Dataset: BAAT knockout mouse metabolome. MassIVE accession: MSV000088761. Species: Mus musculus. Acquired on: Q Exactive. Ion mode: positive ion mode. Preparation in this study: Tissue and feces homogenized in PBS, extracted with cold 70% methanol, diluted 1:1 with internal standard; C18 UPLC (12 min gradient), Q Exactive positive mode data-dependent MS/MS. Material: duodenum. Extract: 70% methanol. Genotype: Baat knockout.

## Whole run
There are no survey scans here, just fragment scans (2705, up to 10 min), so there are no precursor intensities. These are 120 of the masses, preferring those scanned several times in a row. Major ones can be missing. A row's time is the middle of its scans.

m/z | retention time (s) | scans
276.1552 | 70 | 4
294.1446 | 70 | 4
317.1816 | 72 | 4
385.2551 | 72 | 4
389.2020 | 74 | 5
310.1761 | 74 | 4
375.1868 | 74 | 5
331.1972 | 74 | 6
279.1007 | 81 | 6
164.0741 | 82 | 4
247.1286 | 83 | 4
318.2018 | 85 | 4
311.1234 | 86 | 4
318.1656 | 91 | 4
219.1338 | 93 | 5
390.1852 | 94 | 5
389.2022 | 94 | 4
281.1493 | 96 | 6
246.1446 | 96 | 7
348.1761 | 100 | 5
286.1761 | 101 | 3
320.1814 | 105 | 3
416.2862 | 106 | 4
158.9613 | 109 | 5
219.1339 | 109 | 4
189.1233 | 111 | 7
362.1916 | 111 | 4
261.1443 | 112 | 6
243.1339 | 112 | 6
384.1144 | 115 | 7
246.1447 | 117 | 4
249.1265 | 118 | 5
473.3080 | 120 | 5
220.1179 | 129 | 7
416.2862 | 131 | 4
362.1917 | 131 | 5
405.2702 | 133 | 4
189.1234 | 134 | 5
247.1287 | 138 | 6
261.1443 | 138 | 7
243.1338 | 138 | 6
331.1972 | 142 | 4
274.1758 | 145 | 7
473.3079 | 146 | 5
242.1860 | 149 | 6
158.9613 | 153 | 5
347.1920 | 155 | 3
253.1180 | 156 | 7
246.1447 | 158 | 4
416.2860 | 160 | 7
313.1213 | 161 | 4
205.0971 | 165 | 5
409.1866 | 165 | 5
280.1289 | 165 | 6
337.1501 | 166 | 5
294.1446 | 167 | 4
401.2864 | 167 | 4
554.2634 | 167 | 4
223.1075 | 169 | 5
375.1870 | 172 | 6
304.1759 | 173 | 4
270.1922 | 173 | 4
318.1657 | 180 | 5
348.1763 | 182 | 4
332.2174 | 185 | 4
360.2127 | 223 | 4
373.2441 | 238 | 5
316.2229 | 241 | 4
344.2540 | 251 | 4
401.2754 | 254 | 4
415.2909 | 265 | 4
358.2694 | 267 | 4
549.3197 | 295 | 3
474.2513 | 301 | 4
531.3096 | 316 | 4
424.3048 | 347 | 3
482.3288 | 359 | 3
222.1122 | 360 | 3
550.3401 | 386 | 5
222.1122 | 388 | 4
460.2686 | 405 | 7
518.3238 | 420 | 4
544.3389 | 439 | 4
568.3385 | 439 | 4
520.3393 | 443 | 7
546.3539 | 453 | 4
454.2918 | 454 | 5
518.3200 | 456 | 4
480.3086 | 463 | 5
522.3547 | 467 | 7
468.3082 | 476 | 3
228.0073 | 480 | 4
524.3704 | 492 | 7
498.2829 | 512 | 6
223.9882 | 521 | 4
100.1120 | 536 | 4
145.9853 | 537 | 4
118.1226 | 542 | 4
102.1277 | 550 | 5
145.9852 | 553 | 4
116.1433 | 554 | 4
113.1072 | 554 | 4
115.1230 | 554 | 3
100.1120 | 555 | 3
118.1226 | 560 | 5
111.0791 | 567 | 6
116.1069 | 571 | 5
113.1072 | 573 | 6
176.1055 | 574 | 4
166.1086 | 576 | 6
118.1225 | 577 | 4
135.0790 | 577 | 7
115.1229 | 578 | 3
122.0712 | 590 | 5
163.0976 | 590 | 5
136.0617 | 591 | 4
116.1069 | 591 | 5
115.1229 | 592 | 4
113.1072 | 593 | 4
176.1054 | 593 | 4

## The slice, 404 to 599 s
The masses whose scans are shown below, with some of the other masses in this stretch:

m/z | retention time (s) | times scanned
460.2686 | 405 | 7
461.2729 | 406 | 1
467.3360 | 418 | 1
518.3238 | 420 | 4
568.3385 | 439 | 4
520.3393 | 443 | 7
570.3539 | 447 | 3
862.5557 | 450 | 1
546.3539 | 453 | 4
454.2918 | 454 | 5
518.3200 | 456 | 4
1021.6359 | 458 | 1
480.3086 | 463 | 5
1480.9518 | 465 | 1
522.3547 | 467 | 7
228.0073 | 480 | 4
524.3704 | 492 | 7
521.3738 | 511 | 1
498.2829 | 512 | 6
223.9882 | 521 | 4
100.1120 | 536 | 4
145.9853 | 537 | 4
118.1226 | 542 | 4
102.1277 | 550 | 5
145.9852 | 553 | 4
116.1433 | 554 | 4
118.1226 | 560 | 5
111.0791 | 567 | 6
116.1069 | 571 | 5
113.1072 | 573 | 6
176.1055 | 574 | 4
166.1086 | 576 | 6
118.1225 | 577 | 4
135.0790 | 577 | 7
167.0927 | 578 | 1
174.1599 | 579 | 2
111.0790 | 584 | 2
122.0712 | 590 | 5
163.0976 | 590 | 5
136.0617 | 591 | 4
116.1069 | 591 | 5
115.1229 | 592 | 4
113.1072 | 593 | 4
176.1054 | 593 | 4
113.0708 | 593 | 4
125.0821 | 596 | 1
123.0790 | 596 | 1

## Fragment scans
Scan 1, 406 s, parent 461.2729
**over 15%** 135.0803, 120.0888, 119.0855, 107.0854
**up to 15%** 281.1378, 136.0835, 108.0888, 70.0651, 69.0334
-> Tentative composition C26H38NO6+. What was isolated is the M+1 isotope of that ion.

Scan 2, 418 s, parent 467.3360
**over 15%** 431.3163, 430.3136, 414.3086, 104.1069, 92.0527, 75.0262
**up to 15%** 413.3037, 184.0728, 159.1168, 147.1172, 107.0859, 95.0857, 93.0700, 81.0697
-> Tentative composition C27H47O6+. Another ion of the same compound would help confirm this. Much of the strong signal is not assigned to this ion.

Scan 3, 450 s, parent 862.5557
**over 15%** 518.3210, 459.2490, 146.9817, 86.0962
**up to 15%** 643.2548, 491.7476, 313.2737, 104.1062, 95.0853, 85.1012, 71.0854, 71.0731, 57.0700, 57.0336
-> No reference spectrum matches. Formula: undetermined. Low-mass fragments fit 95.0853 C7H11+, 86.0962 C5H12N+, 71.0854 C5H11+, 57.0700 C4H9+.

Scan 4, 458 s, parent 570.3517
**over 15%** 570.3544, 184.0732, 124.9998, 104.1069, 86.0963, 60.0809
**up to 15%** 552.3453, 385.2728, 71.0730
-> Ion C30H53NO7P+, likely [M+H]+ of C30H52NO7P; structure open. Likely class: Glycerophospholipids.
Fragment ions: m/z 60.0809 C3H10N+; m/z 86.0963 C5H12N+; m/z 104.1069 C5H14NO+; m/z 124.9998 C2H6O4P+; m/z 184.0732 C5H15NO4P+; m/z 552.3453 C30H51NO6P+ (loss of H2O); m/z 570.3544 C30H53NO7P+ precursor

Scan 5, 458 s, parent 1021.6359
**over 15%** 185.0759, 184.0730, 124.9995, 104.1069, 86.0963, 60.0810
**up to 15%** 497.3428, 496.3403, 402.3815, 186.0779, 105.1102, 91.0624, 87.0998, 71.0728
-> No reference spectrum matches. Formula: undetermined. Low-mass fragments fit 104.1069 C5H14NO+, 86.0963 C5H12N+, 60.0810 C3H10N+.

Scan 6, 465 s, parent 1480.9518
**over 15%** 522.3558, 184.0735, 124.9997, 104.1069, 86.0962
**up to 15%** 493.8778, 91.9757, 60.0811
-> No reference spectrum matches. Formula: undetermined. Low-mass fragments fit 104.1069 C5H14NO+, 86.0962 C5H12N+, 60.0811 C3H10N+.

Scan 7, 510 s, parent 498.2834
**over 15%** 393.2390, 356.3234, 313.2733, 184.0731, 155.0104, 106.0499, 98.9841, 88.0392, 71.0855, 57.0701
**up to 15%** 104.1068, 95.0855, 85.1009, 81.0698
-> Tentatively the lipid LPS 16:0 (C22H44NO9P, [M+H]+).
Fragment ions: m/z 57.0701 C4H9+; m/z 71.0855 C5H11+; m/z 81.0698 C6H9+; m/z 85.1009 C6H13+; m/z 88.0392 C3H6NO2+; m/z 95.0855 C7H11+; m/z 98.9841 H4O4P+; m/z 104.1068 C5H14NO+; m/z 106.0499 C3H8NO3+; m/z 155.0104 C3H8O5P+; m/z 184.0731 C5H15NO4P+; m/z 313.2733 C19H37O3+; m/z 393.2390 C19H38O6P+

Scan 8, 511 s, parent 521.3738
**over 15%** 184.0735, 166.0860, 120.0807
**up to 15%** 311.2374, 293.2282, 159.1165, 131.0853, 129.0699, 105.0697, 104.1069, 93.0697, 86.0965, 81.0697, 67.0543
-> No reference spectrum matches. Tentative formulas, best first: C33H49N2O3+ 0.12. Low-mass fragments fit 159.1165 C12H15+, 131.0853 C10H11+, 129.0699 C10H9+, 120.0807 C8H10N+, 105.0697 C8H9+, 104.1069 C5H14NO+, 93.0697 C7H9+, 86.0965 C5H12N+, 81.0697 C6H9+, 67.0543 C5H7+.

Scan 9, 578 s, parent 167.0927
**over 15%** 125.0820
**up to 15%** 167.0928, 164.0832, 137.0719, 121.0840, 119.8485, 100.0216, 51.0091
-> Ion C7H11N4O+, likely [M+H]+ of C7H10N4O; structure open.
Candidates for C7H10N4O [M+H]+, with the chance of each: CC(=O)Nc1nnc(C)c(C)n1 (in silico): 11%; CC(=O)Nc1ncc(C)c(N)n1 (in silico): 4%; none of these: 85%
Fragment ions: m/z 125.0820 C5H9N4+ (loss of C2H2O); m/z 167.0928 C7H11N4O+ precursor

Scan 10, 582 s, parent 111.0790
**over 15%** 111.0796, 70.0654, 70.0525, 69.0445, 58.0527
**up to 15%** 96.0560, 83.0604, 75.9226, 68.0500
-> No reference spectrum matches. Formula: undetermined. Low-mass fragments fit 96.0560 C4H6N3+, 83.0604 C4H7N2+, 70.0654 C4H8N+, 69.0445 C3H5N2+, 68.0500 C4H6N+.

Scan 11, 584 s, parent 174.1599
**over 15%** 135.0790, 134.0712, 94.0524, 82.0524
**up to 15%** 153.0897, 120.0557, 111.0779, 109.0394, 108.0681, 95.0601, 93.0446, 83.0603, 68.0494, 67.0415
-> Tentative composition C8H20N3O+. A better scan would help confirm this. Much of the strong signal is not assigned to this ion.

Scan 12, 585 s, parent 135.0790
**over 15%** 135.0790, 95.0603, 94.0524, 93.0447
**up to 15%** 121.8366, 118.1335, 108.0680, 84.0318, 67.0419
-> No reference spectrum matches. Formula: undetermined. Low-mass fragments fit 95.0603 C5H7N2+, 93.0447 C5H5N2+.

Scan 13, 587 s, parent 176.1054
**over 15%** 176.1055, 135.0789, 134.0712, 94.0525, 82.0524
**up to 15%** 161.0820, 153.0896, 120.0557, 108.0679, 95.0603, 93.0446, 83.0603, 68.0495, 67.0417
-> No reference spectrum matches. Formula: undetermined. Low-mass fragments fit 161.0820 C8H9N4+, 134.0712 C7H8N3+, 120.0557 C6H6N3+, 68.0495 C4H6N+.

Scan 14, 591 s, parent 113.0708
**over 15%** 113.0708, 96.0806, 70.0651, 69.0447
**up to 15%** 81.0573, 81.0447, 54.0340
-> Ion C5H9N2O+, likely [M+H]+ of C5H8N2O; structure open.
Fragment ions: m/z 69.0447 C3H5N2+ (loss of C2H4O); m/z 70.0651 C4H8N+ (loss of HNCO); m/z 81.0447 C4H5N2+ (loss of CH4O); m/z 113.0708 C5H9N2O+ precursor

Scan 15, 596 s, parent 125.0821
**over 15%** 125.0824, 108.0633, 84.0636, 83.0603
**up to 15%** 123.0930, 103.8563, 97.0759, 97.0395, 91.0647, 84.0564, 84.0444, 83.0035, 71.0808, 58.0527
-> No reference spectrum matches. Formula: undetermined. Low-mass fragments fit 97.0759 C5H9N2+, 84.0444 C4H6NO+, 83.0603 C4H7N2+.

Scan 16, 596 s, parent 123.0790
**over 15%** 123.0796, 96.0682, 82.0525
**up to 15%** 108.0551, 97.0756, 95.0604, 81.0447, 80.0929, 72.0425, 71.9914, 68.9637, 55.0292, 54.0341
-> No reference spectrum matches. Formula: undetermined. Losses from the precursor: HCN to 96.0682. Low-mass fragments fit 108.0551 C5H6N3+, 95.0604 C5H7N2+, 81.0447 C4H5N2+, 55.0292 C2H3N2+.

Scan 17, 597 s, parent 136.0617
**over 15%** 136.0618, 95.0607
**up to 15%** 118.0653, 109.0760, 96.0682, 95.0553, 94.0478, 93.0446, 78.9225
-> Composition C5H6N5+; not identified further.

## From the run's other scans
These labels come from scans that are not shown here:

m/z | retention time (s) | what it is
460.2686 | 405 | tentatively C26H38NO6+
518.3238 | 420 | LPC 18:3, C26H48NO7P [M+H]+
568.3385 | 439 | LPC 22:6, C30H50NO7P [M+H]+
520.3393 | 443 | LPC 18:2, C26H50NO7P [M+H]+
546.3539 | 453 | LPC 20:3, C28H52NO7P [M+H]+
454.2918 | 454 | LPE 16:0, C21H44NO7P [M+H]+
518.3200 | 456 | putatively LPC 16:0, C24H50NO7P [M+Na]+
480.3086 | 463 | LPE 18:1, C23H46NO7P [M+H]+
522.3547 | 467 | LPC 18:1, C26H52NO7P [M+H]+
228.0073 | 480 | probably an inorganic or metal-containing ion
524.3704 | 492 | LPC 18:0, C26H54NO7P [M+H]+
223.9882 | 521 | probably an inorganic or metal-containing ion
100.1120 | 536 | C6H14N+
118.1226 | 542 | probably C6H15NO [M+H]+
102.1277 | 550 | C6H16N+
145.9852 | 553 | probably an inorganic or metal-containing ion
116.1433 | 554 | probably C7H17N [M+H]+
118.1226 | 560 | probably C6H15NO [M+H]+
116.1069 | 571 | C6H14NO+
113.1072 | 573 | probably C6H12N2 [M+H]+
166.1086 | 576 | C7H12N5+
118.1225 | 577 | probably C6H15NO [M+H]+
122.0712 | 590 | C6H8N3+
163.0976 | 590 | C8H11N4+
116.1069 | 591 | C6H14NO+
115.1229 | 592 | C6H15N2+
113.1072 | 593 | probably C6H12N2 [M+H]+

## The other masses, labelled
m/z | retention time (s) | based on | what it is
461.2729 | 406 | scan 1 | perhaps an isotope peak of C26H38NO6+
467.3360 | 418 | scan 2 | tentatively C27H47O6+ (the spectrum may be mixed)
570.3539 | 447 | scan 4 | probably C30H52NO7P [M+H]+
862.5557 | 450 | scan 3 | unassigned
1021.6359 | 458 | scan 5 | unassigned
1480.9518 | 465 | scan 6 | unassigned
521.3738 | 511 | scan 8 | unassigned
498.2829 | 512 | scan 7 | tentatively LPS 16:0, C22H44NO9P [M+H]+
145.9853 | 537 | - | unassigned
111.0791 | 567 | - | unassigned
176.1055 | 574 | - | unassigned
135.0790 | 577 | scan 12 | unassigned
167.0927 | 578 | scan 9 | probably C7H10N4O [M+H]+
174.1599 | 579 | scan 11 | tentatively C8H20N3O+ (the spectrum may be mixed)
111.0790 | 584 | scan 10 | unassigned
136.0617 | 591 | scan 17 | probably C5H6N5+
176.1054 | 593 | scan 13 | unassigned
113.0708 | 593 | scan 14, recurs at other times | probably C5H8N2O [M+H]+ (perhaps background, or a peak's tail)
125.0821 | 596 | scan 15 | unassigned
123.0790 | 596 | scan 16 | unassigned